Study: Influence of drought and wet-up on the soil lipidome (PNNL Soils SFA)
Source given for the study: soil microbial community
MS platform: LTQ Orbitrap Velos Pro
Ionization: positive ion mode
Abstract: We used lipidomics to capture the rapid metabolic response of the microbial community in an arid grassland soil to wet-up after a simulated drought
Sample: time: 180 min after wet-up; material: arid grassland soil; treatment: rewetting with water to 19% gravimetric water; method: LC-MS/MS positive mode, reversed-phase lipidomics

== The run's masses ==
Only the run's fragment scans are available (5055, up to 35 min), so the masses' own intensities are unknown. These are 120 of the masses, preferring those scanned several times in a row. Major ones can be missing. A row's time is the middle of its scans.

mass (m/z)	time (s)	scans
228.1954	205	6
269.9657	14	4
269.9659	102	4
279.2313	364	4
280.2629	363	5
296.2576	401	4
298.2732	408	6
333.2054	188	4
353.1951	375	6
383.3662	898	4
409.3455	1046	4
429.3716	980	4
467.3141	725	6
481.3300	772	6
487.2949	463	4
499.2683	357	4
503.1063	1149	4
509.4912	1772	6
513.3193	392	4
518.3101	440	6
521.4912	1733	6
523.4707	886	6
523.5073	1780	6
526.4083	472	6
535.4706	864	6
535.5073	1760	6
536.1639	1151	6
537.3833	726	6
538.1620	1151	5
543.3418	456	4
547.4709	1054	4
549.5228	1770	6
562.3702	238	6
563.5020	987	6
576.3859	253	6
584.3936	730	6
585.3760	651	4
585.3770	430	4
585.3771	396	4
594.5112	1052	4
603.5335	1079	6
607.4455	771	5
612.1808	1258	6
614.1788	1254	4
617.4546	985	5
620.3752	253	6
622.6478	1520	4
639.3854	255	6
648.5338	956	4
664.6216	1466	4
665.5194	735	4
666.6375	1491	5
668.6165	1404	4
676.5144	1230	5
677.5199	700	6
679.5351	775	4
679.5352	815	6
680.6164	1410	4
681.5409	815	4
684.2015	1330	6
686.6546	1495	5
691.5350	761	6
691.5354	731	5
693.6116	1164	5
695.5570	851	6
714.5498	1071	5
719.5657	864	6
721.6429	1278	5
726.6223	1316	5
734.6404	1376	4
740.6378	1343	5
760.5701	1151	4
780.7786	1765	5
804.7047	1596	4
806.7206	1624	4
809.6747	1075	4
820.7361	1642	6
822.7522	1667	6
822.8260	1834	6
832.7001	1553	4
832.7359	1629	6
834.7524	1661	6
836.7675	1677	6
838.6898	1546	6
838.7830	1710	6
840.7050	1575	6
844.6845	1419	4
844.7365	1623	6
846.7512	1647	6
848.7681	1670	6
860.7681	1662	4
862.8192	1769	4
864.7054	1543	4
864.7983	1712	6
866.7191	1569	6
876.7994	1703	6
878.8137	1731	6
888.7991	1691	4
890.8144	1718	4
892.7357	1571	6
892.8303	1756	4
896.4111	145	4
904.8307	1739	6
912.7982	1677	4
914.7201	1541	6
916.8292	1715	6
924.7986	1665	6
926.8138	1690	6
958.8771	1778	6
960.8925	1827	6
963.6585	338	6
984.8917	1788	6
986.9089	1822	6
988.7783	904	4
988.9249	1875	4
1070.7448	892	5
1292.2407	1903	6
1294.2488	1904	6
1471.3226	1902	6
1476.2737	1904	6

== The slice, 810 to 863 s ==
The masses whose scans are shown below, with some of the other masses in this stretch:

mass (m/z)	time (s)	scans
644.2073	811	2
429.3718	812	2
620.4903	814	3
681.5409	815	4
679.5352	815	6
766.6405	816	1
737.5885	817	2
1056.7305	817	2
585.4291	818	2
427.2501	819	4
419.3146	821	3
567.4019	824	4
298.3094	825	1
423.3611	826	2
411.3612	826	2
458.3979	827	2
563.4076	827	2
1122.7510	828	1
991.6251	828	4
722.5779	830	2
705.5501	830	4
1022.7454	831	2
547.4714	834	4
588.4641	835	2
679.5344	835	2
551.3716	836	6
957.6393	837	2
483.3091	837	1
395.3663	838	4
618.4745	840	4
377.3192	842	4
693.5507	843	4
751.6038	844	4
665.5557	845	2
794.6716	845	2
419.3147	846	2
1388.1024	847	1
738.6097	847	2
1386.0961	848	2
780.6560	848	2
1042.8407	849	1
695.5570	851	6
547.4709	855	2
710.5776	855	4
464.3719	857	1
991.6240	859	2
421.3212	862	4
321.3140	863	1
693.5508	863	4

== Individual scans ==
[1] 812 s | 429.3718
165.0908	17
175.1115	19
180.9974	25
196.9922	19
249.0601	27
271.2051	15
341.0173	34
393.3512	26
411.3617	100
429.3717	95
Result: Ion formula C29H49O2+; adduct and structure open.
Annotated peaks:
429.3717 = C29H49O2+ (precursor)
411.3617 = C29H47O+
393.3512 = C29H45+
271.2051 = C19H27O+
175.1115 = C12H15O+
165.0908 = C10H13O2+

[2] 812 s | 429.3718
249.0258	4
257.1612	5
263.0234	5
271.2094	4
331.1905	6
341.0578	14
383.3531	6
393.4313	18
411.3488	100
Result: Ion formula C29H49O2+; adduct and structure open. This scan alone may not settle the call. Some main peaks are unassigned, so the spectrum may be mixed.

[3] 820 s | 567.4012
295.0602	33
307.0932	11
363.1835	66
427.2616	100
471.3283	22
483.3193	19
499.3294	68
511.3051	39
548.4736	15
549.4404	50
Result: Ion formula C36H55O5+; adduct and structure open. This scan alone may not settle the call. Some main peaks are unassigned, so the spectrum may be mixed.

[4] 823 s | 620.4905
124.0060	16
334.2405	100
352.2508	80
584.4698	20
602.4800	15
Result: Tentatively Sulfobacin A, CC(C)CCCCCCCCCCCC(O)CC(=O)NC(CS(=O)(=O)O)C(O)CCCCCCCCCCCC(C)C or a related isomer (C34H69NO6S, [M+H]+).
Annotated peaks:
602.4800 = C34H68NO5S+
584.4698 = C34H66NO4S+
352.2508 = C17H38NO4S+
334.2405 = C17H36NO3S+
124.0060 = C2H6NO3S+

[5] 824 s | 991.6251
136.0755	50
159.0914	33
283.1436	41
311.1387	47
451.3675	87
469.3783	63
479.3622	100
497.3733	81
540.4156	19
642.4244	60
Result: Low-mass fragments fit 159.0914 C10H11N2+, 136.0755 C8H10NO+. Possible markers: 159.0914 (tryptophan immonium), 136.0755 (tyrosine immonium).

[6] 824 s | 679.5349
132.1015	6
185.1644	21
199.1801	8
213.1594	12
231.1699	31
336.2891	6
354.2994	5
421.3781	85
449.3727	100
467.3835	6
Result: Formula candidates: C38H71N4O6+, score 0.10. Low-mass fragments fit 132.1015 C6H14NO2+.

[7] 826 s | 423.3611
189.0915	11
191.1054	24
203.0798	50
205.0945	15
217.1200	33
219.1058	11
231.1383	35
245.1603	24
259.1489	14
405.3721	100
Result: Ion formula C30H47O+; adduct and structure open. May be an in-source fragment. Some main peaks are unassigned, so the spectrum may be mixed.

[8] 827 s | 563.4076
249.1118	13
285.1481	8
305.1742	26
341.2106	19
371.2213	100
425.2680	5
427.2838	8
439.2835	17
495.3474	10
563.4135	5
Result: Formula candidates: C37H55O4+, score 0.85. If C37H55O4+: peaks explained: 495.3474 C32H47O4+, 439.2835 C28H39O4+, 427.2838 C27H39O4+, 425.2680 C27H37O4+, 371.2213 C23H31O4+, 341.2106 C22H29O3+, 305.1742 C18H25O4+, 285.1481 C18H21O3+, 249.1118 C14H17O4+.

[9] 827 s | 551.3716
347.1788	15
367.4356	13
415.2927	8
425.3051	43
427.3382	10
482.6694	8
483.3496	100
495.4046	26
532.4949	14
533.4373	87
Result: Best ion formula, uncertain: C35H51O5+. This scan alone may not settle the call.

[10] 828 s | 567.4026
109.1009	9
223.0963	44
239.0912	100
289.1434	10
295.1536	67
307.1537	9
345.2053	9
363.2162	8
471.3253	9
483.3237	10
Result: Tentatively Furoadhyperforin B, CCC(C)C(=O)C12C(=O)C3=C(OC(C(C)(C)O)C3)C(CC=C(C)C)(CC(CC=C(C)C)C1(C)CCC=C(C)C)C2=O or a related isomer (C36H54O5, [M+H]+).
Annotated peaks:
483.3237 = C34H43O2+
471.3253 = C33H43O2+
363.2162 = C21H31O5+
345.2053 = C21H29O4+
307.1537 = C17H23O5+
295.1536 = C16H23O5+
289.1434 = C17H21O4+
239.0912 = C12H15O5+
223.0963 = C12H15O4+
109.1009 = C8H13+

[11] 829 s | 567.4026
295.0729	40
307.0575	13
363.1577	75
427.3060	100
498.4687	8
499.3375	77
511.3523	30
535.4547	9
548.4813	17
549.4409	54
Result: Ion formula C36H55O5+; adduct and structure open. This scan alone may not settle the call. Some main peaks are unassigned, so the spectrum may be mixed.

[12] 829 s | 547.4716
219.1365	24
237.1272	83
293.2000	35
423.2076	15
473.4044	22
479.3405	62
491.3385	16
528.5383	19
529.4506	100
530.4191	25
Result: Ion formula C35H63O4+; adduct and structure open. This scan alone may not settle the call. Some main peaks are unassigned, so the spectrum may be mixed.

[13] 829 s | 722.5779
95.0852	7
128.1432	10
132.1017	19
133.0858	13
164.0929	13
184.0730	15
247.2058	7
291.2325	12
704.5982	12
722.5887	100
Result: Low-mass fragments fit 164.0929 C7H10N5+, 133.0858 C6H13O3+, 132.1017 C6H14NO2+, 128.1432 C8H18N+, 95.0852 C7H11+. Possible markers: 133.0858 (polyethylene glycol unit).

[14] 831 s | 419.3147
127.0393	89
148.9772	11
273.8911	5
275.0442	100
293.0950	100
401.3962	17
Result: C26H43O4+; most likely C26H42O4 as [M+H]+. No structure assigned. Some main peaks are unassigned, so the spectrum may be mixed.

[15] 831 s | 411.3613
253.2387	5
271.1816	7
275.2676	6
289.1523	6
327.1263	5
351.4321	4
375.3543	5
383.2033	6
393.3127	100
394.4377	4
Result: Best ion formula, uncertain: C29H47O+. This scan alone may not settle the call. Some main peaks are unassigned, so the spectrum may be mixed.

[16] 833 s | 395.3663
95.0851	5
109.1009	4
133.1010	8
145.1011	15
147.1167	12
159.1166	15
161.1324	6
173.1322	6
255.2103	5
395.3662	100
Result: Best ion formula, uncertain: C29H47+.
Annotated peaks:
395.3662 = C29H47+ (precursor)
255.2103 = C19H27+
173.1322 = C13H17+
161.1324 = C12H17+
159.1166 = C12H15+
147.1167 = C11H15+
145.1011 = C11H13+
133.1010 = C10H13+
109.1009 = C8H13+
95.0851 = C7H11+
Structure candidates, most likely first:
Ikshusterol, CCC(CCC(C)C1CCC2C3C(O)C=C4CC(O)CCC4(C)C3CCC12C)C(C)C as [M+H-2H2O]+ 0.19
Stigmast-4-ene-3,6-diol, CCC(CCC(C)C1CCC2C3CC(O)C4=CC(O)CCC4(C)C3CCC12C)C(C)C as [M+H-2H2O]+ 0.04
CCC(CCC(C)C1CCC2C3C=CC4=CC=CCC4(C)C3CCC12C)C(C)C as [M+H]+ 0.04
other 0.73

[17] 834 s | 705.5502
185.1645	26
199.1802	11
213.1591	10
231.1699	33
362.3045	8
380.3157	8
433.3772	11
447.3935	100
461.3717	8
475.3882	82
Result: Formula candidates: C40H73N4O6+, score 0.17.

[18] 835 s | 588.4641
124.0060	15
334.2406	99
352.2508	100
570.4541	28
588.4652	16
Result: Tentatively CCCCCCC=CCCCCCCCC(=O)NC(CS(=O)(=O)O)C(O)CCCCCCCCCCCCCC or a related isomer (C33H65NO5S, [M+H]+).
Annotated peaks:
588.4652 = C33H66NO5S+ (precursor)
570.4541 = C33H64NO4S+
352.2508 = C17H38NO4S+
334.2406 = C17H36NO3S+
124.0060 = C2H6NO3S+

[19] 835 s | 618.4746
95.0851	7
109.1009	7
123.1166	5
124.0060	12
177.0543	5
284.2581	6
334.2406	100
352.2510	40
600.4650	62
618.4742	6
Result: Tentatively CCCCCCCCCCCC=CCCCCCCC(O)C(=O)NC(CS(=O)(=O)O)C(O)CCCCCCCCCC or a related isomer (C34H67NO6S, [M+H]+).
Annotated peaks:
618.4742 = C34H68NO6S+ (precursor)
600.4650 = C34H66NO5S+
352.2510 = C17H38NO4S+
334.2406 = C17H36NO3S+
284.2581 = C17H34NO2+
177.0543 = C10H9O3+
124.0060 = C2H6NO3S+
123.1166 = C9H15+
109.1009 = C8H13+
95.0851 = C7H11+

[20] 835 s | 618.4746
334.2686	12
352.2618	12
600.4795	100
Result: Ion formula C34H68NO6S+; adduct and structure open. This scan alone may not settle the call. Some main peaks are unassigned, so the spectrum may be mixed.

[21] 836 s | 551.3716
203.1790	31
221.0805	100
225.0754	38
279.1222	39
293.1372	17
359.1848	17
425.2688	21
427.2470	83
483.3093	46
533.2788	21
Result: Best ion formula, uncertain: C35H51O5+. Likely class: Prenol lipids.
Annotated peaks:
483.3093 = C30H43O5+
427.2470 = C26H35O5+
425.2688 = C27H37O4+
359.1848 = C21H27O5+
293.1372 = C16H21O5+
279.1222 = C15H19O5+
225.0754 = C11H13O5+
221.0805 = C12H13O4+
203.1790 = C15H23+
Structure candidates for C35H50O5 [M+H]+, most likely first:
CC(C)=CCCC1(C)C(CC=C(C)C)CC2(CC=C(C)C)C(=O)C1(C(=O)C(C)C)C(=O)C1=C2OC(C)(C)C2OC12 (in silico) 0.06
CC(C)=CCCC(C)=CCC12CC3C(C4OC4(C)C)C(CC=C(C)C)(C1=O)C(=O)C(C(=O)C(C)C)(C2=O)C3(C)C 0.04
other 0.90

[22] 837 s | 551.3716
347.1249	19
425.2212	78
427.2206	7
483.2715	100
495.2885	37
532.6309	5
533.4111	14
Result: Best ion formula, uncertain: C35H51O5+. This scan alone may not settle the call. Some main peaks are unassigned, so the spectrum may be mixed.

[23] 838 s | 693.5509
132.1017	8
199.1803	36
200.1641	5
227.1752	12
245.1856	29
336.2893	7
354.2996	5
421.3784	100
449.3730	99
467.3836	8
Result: Formula candidates: C37H78N2O7P+, score 0.20. Low-mass fragments fit 132.1017 C6H14NO2+.

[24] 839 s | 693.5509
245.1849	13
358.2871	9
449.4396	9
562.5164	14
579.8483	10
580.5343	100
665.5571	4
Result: Likely inorganic or metal-containing ion.

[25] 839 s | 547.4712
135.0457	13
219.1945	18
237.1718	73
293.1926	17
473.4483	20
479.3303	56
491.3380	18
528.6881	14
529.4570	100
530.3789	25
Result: Ion formula C35H63O4+; adduct and structure open. This scan alone may not settle the call.

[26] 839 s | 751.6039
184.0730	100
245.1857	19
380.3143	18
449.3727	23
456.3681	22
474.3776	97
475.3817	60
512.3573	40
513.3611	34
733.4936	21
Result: Unknown.

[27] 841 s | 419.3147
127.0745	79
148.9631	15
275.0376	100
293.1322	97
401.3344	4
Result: Best ion formula, uncertain: C26H43O4+. This scan alone may not settle the call. Some main peaks are unassigned, so the spectrum may be mixed.

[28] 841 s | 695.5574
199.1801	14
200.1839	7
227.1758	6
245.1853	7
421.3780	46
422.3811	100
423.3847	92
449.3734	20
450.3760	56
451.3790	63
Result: Likely inorganic or metal-containing ion. This scan alone may not settle the call.

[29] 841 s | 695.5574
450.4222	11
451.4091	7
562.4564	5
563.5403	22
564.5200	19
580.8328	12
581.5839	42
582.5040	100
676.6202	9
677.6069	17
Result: Likely inorganic or metal-containing ion. This scan alone may not settle the call.

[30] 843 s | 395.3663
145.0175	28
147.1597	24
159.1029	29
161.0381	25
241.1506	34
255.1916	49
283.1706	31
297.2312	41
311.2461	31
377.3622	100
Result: Best ion formula, uncertain: C29H47+. This scan alone may not settle the call. Some main peaks are unassigned, so the spectrum may be mixed.

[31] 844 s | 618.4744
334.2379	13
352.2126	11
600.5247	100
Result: Ion formula C34H68NO6S+; adduct and structure open. This scan alone may not settle the call. Some main peaks are unassigned, so the spectrum may be mixed.

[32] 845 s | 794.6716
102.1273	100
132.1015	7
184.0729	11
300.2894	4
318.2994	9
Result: Low-mass fragments fit 132.1015 C6H14NO2+, 102.1273 C6H16N+.

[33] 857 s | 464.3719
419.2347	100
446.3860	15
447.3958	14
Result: Best ion formula, uncertain: C28H50NO4+. Some main peaks are unassigned, so the spectrum may be mixed.

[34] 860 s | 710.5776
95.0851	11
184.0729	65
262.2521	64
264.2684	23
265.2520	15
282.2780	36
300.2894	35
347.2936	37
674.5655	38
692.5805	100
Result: Low-mass fragments fit 95.0851 C7H11+.

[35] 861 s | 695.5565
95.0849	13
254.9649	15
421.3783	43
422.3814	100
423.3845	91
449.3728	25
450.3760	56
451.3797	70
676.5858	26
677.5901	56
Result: Likely inorganic or metal-containing ion. This scan alone may not settle the call.

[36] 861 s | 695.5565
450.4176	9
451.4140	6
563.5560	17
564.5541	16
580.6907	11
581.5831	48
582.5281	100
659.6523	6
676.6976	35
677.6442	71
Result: Likely inorganic or metal-containing ion.

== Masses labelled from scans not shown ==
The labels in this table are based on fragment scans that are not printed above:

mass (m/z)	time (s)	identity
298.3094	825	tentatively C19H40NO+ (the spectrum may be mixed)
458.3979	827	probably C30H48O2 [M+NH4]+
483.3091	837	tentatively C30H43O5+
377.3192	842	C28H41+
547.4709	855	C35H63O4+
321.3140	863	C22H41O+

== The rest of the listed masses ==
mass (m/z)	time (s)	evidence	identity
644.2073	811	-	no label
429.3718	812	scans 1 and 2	C29H49O2+
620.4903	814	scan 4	tentatively Sulfobacin A or an isomer, C34H69NO6S [M+H]+
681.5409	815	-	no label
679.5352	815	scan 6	no label
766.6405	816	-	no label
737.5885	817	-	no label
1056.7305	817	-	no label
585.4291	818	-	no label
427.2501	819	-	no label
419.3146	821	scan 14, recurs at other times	probably C26H42O4 [M+H]+ (the spectrum may be mixed) (perhaps background, or a peak's tail)
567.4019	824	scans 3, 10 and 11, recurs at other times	tentatively Furoadhyperforin B or an isomer, C36H54O5 [M+H]+ (perhaps background, or a peak's tail)
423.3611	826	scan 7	probably C30H47O+ (the spectrum may be mixed)
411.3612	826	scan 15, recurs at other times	tentatively C29H47O+ (the spectrum may be mixed) (perhaps background, or a peak's tail)
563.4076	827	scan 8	no label
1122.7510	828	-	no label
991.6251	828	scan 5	no label
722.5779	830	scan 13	no label
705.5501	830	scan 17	no label
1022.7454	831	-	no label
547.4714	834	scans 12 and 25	probably C35H63O4+ (the spectrum may be mixed)
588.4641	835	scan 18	tentatively CCCCCCC=CCCCCCCCC(=O)NC(CS(=O)(=O)O)C(O)CCCCCCCCCCCCCC or an isomer, C33H65NO5S [M+H]+
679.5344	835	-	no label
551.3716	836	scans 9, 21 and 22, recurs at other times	tentatively C35H51O5+ (perhaps background, or a peak's tail)
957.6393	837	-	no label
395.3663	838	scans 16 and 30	tentatively C29H47+
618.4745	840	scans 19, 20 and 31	tentatively CCCCCCCCCCCC=CCCCCCCC(O)C(=O)NC(CS(=O)(=O)O)C(O)CCCCCCCCCC or an isomer, C34H67NO6S [M+H]+
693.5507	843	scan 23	no label
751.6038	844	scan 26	no label
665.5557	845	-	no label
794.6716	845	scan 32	no label
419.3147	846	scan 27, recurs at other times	tentatively C26H43O4+ (the spectrum may be mixed) (perhaps background, or a peak's tail)
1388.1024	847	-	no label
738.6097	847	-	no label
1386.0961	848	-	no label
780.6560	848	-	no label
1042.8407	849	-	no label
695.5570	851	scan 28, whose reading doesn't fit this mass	no label
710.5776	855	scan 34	no label
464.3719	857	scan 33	tentatively C28H50NO4+ (the spectrum may be mixed)
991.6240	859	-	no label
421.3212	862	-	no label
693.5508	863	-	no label